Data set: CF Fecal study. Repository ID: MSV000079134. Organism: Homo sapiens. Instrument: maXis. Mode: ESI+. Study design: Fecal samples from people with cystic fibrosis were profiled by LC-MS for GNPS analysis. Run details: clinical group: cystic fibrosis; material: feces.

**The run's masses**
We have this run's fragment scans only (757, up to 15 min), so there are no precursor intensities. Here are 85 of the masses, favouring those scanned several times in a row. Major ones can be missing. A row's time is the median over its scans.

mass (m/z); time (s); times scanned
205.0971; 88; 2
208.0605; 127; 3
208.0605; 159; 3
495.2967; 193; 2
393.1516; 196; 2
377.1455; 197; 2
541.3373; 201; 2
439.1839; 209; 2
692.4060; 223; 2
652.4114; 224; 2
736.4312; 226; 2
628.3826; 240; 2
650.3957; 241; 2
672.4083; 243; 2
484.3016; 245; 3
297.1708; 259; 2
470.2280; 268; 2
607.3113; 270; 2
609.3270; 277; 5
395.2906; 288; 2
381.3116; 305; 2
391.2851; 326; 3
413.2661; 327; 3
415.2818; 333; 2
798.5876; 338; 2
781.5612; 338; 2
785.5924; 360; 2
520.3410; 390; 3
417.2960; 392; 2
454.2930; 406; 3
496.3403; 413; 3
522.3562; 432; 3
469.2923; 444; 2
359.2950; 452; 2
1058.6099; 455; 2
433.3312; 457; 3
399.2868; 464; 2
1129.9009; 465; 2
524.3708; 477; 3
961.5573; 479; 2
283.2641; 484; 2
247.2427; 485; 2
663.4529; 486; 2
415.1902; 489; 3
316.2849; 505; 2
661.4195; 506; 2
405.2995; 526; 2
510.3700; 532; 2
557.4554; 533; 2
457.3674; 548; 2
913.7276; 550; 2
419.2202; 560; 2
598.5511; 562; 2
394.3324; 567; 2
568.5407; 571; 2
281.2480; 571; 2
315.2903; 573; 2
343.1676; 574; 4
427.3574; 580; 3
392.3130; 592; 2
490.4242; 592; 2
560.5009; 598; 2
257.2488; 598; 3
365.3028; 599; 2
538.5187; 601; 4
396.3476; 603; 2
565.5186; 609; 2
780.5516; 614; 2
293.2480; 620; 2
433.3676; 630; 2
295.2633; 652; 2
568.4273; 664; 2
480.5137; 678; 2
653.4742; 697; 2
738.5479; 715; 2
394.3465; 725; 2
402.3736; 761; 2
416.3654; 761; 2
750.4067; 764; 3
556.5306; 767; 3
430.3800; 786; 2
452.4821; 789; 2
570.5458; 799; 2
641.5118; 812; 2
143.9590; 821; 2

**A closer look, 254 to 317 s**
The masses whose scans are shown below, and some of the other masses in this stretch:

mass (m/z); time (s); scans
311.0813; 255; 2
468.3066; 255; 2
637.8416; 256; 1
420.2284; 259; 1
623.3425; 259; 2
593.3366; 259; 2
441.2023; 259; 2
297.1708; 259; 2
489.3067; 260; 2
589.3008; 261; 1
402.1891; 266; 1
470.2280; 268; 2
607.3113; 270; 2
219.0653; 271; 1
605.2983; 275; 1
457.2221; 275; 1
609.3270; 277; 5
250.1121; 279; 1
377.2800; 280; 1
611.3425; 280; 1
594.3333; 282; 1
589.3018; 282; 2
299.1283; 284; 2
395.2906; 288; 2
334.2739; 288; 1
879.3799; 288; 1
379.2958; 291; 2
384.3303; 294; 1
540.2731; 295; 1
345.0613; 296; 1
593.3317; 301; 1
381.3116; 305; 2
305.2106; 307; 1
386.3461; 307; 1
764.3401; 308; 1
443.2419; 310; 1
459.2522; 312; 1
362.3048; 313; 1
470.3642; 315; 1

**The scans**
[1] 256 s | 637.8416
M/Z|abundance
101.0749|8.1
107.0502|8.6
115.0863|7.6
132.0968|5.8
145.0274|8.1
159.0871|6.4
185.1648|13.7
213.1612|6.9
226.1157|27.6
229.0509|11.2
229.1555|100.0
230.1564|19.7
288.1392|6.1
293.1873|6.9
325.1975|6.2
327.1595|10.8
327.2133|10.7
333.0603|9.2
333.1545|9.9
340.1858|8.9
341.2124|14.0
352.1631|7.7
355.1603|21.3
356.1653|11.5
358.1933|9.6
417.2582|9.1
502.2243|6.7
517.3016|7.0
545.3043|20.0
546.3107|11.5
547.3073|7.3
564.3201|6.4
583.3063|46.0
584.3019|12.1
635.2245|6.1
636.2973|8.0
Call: By mass alone: 115.0863 C5H11N2O+, 107.0502 C7H7O+.

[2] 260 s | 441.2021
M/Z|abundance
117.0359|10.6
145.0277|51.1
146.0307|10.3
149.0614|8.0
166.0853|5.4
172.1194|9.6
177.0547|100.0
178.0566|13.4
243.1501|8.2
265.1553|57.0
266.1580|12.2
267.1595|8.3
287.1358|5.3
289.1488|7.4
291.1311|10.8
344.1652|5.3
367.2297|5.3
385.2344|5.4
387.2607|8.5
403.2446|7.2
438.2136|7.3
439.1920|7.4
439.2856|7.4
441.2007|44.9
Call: Assigned product ions: 265.1553 C14H21N2O3+, 243.1501 C15H19N2O+, 177.0547 C10H9O3+, 145.0277 C9H5O2+. [M+H]+ of C24H28N2O6, probably Diferuloyl putrescine, COc1cc(C=CC(=O)NCCCCNC(=O)C=Cc2ccc(O)c(OC)c2)ccc1O. (p = 0.89). Class: Cinnamic acids and derivatives.
Possible structures for C24H28N2O6 [M+H]+ (probability): Diferuloyl putrescine, COc1cc(C=CC(=O)NCCCCNC(=O)C=Cc2ccc(O)c(OC)c2)ccc1O (0.89); not listed (0.11)

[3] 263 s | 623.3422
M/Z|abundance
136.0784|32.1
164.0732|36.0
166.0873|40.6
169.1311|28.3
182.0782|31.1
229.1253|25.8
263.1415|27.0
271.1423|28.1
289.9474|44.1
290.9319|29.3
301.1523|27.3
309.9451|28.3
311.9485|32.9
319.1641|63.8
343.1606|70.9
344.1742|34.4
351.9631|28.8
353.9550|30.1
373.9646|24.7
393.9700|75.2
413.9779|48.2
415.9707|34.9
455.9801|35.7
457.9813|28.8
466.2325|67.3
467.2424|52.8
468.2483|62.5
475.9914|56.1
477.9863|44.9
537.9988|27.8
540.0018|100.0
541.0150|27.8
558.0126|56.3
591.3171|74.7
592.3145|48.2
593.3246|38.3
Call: Precursor loses CH4O to 591.3171. By mass alone: 166.0873 C9H12NO2+.

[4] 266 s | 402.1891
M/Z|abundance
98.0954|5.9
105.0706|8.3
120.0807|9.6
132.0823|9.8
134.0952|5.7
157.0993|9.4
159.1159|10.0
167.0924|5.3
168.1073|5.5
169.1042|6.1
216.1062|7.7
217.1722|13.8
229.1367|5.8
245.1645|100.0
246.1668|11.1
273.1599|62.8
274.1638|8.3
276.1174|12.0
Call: By mass alone: 120.0807 C8H10N+, 105.0706 C8H9+, 98.0954 C6H12N+.

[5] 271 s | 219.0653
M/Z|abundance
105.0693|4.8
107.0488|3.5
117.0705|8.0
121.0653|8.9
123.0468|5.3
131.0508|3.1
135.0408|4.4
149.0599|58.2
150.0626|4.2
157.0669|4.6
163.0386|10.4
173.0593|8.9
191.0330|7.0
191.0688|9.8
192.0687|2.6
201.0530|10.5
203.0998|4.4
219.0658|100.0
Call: Fragments: 201.0530 C12H9O3+, 149.0599 C9H9O2+. Ion C12H11O4+, likely [M+H]+ of C12H10O4; structure open. (p = 0.94).
Possible structures for C12H10O4 [M+H]+ (probability): O=c1oc2cc(O)cc(O)c2c2c1CCC2 (0.25); 4-ethyl-7-hydroxy-2-oxochromene-8-carbaldehyde, CCc1cc(=O)oc2c(C=O)c(O)ccc12 (0.04); not listed (0.71)

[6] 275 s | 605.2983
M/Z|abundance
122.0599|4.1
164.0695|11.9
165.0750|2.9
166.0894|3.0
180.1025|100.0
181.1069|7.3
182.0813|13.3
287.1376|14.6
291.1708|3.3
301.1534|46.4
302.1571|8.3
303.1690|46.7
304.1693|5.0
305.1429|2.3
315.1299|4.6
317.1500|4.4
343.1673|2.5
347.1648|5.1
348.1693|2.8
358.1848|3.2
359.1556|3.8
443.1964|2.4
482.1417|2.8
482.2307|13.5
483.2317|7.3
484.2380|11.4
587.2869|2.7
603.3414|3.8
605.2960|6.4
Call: Fragment formulas: 303.1690 C17H23N2O3+, 301.1534 C17H21N2O3+, 287.1376 C16H19N2O3+, 180.1025 C10H14NO2+. Ion C33H41N4O7+, likely [M+H]+ of C33H40N4O7; structure open. (p = 0.92) Class: Tetrapyrroles and derivatives.

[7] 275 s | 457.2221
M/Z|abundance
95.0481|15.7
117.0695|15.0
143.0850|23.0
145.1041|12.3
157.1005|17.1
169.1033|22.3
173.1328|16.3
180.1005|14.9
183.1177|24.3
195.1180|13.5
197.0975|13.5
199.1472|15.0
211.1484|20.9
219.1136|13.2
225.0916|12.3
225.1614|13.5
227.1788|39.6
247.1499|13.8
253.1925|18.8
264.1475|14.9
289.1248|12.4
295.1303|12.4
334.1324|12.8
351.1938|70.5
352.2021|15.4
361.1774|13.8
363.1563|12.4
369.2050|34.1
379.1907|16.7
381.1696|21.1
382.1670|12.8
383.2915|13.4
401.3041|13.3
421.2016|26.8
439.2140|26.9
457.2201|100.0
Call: Precursor loses 2 H2O to 421.2016. Assigned product ions: 351.1938 C23H27O3+, 227.1788 C17H23+. Ion formula probably C26H33O7+. (p = 0.86).
Possible structures for C26H32O7 [M+H]+ (probability): CC(=O)OC1C(c2ccc(=O)oc2)C2(C)CCC3C(CCC4CC(O)CCC43C=O)C23OC13 (0.10); not listed (0.90)

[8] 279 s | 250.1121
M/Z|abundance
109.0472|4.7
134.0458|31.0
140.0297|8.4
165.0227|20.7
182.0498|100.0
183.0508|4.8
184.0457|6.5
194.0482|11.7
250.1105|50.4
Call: Peaks explained: 194.0482 C7H8N5S+, 182.0498 C6H8N5S+, 165.0227 C6H5N4S+, 134.0458 C5H4N5+. Ion C11H16N5S+, likely [M+H]+ of C11H15N5S; structure open. (p = 0.98). Class: Imidazopyrimidines.
Possible structures for C11H15N5S [M+H]+ (probability): N-(3-methylbut-2-enyl)-2-methylsulfanyl-7H-purin-6-amine, CSc1nc(NCC=C(C)C)c2[nH]cnc2n1 (0.34); not listed (0.66)

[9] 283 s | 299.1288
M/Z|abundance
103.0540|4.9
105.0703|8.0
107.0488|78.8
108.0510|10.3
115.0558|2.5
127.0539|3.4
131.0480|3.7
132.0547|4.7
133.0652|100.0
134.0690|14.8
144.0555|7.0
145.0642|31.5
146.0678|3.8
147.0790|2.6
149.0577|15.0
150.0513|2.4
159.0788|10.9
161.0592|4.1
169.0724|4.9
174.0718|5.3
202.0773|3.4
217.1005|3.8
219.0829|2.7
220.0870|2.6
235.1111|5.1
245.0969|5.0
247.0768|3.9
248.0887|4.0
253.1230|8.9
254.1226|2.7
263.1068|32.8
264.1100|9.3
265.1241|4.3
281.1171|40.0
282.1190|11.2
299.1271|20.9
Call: Peaks explained: 281.1171 C18H17O3+, 263.1068 C18H15O2+, 133.0652 C9H9O+, 107.0488 C7H7O+. [M+H]+ of C18H18O4. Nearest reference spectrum Enterolactone, c1ccc(O)cc1CC1C(=O)OCC1Cc1cccc(O)c1; the fit is partial, so an isomer is as likely. (Lignans, neolignans and related compounds > Furanoid lignans)

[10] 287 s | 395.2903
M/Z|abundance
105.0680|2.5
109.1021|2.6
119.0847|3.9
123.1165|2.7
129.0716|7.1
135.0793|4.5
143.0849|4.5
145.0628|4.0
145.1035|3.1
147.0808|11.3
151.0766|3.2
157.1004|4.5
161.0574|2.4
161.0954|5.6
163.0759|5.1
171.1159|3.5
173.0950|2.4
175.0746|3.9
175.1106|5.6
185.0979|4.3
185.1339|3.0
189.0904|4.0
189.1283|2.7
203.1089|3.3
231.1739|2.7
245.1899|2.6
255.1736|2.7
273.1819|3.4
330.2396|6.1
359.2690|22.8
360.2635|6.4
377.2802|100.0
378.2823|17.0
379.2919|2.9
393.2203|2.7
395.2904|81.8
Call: Ion formula probably C22H39N2O4+. Another ion of the same compound would help confirm this. (p = 0.75)

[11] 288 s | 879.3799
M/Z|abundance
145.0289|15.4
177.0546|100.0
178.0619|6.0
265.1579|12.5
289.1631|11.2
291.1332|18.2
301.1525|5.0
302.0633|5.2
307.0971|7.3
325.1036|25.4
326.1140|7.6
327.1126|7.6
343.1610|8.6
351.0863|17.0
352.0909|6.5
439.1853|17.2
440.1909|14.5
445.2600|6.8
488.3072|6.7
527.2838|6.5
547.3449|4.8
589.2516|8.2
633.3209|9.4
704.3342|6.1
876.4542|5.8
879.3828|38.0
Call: Ion C48H55N4O12+, likely [M+H]+ of C48H54N4O12; structure open. (p = 0.84)

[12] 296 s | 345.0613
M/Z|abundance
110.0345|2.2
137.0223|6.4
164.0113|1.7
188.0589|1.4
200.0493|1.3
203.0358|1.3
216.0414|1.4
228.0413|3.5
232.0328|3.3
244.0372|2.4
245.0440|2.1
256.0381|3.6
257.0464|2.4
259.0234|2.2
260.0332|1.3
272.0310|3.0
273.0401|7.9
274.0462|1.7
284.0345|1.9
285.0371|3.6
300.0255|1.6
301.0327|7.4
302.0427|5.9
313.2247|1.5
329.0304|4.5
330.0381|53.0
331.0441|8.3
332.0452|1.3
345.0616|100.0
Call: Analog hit: Azaleatin | COc1cc(O)cc2oc(-c3ccc(O)c(O)c3)c(O)c(=O)c12 | [M+H]+ | delta +27.9949 | +CO. Formula C17H12O8, [M+H]+. The link is tentative.

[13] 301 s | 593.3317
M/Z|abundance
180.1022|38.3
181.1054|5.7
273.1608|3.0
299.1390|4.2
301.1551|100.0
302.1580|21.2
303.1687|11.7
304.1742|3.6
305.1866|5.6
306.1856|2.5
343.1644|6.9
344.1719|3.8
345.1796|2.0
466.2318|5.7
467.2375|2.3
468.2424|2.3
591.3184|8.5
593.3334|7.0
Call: Ion C33H45N4O6+, likely [M+H]+ of C33H44N4O6; structure open. (p = 0.96). Class: Tetrapyrroles and derivatives.
Possible structures for C33H44N4O6 [M+H]+ (probability): Urobilinogen, CCC1=C(C)C(Cc2[nH]c(Cc3[nH]c(CC4NC(=O)C(C)=C4CC)c(C)c3CCC(=O)O)c(CCC(=O)O)c2C)NC1=O (0.45); not listed (0.55)

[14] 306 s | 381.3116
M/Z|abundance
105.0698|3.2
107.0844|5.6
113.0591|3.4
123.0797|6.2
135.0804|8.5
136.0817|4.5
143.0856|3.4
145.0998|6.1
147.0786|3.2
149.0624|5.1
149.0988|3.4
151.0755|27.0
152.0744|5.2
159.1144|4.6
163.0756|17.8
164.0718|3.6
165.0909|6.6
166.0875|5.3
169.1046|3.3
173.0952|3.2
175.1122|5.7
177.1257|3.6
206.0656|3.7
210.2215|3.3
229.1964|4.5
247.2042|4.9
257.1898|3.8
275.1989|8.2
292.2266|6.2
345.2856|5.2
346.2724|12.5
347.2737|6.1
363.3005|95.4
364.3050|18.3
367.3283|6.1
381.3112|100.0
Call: Fragments: 363.3005 C22H39N2O2+, 163.0756 C10H11O2+, 151.0755 C9H11O2+. Ion formula probably C22H41N2O3+. (p = 0.55)

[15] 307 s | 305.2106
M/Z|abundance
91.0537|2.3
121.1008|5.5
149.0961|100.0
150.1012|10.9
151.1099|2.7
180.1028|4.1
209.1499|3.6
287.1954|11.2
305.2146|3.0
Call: Assigned ions: 149.0961 C10H13O+, 121.1008 C9H13+. Ion C19H29O3+, likely [M+H]+ of C19H28O3; structure open. (p = 0.85)

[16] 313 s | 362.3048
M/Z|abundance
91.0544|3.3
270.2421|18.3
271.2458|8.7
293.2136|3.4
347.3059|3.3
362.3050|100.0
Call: Assigned ions: 270.2421 C16H32NO2+, 91.0544 C7H7+. Ion C23H40NO2+, likely [M]+ of C23H40NO2; structure open. (p = 0.95).
Possible structures for C23H40NO2 [M]+ (probability): C[N+](C)(CCCCCCCCCCCCCC(=O)O)Cc1ccccc1 (0.45); Benzyl-(1-ethoxycarbonyl-undecyl)-dimethyl-ammonium, CCCCCCCCCCC(C(=O)OCC)[N+](C)(C)Cc1ccccc1 (0.09); not listed (0.46)

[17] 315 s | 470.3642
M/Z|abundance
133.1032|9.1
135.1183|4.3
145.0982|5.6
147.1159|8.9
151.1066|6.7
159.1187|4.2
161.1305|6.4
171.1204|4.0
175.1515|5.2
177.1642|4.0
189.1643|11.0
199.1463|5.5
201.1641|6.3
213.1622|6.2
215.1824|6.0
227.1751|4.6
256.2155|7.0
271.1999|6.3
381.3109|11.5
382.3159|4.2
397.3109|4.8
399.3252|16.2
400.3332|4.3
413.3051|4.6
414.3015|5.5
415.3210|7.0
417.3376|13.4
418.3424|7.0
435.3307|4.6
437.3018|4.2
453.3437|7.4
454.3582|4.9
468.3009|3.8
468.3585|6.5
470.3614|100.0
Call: Precursor loses C4H8 to 414.3015. Fragment formulas: 417.3376 C27H45O3+, 399.3252 C27H43O2+. Ion formula probably C30H48NO3+.

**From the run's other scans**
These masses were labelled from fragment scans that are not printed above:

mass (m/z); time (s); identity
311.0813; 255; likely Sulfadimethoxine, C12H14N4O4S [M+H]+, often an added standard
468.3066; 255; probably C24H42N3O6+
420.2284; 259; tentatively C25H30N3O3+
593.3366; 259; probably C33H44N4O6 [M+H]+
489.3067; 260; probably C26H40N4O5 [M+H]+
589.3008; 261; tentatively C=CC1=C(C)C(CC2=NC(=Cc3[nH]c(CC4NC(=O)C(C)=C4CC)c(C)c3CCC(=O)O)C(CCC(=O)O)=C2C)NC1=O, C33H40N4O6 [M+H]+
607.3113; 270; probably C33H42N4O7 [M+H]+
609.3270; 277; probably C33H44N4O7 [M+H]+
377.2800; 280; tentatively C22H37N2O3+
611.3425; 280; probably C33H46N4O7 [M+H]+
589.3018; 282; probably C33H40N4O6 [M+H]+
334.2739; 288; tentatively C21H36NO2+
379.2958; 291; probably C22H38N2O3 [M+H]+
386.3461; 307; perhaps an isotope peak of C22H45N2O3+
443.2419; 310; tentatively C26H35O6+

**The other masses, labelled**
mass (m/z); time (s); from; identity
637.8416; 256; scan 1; unknown
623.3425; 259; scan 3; unknown
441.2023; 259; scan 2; likely Diferuloyl putrescine, C24H28N2O6 [M+H]+
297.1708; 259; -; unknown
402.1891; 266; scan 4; unknown
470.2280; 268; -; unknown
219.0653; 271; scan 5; probably C12H10O4 [M+H]+
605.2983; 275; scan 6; probably C33H40N4O7 [M+H]+
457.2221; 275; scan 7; tentatively C26H33O7+
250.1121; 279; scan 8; probably C11H15N5S [M+H]+
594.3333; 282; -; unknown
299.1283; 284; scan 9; tentatively Enterolactone or an isomer, C18H18O4 [M+H]+
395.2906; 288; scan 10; tentatively C22H39N2O4+
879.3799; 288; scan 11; probably C48H54N4O12 [M+H]+
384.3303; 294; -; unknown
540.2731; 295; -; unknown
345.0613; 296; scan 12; probably C17H12O8 [M+H]+
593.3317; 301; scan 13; probably C33H44N4O6 [M+H]+
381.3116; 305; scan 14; tentatively C22H41N2O3+
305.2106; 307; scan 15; probably C19H28O3 [M+H]+
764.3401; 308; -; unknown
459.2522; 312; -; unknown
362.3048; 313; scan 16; probably C23H40NO2 [M]+
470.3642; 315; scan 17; tentatively C30H48NO3+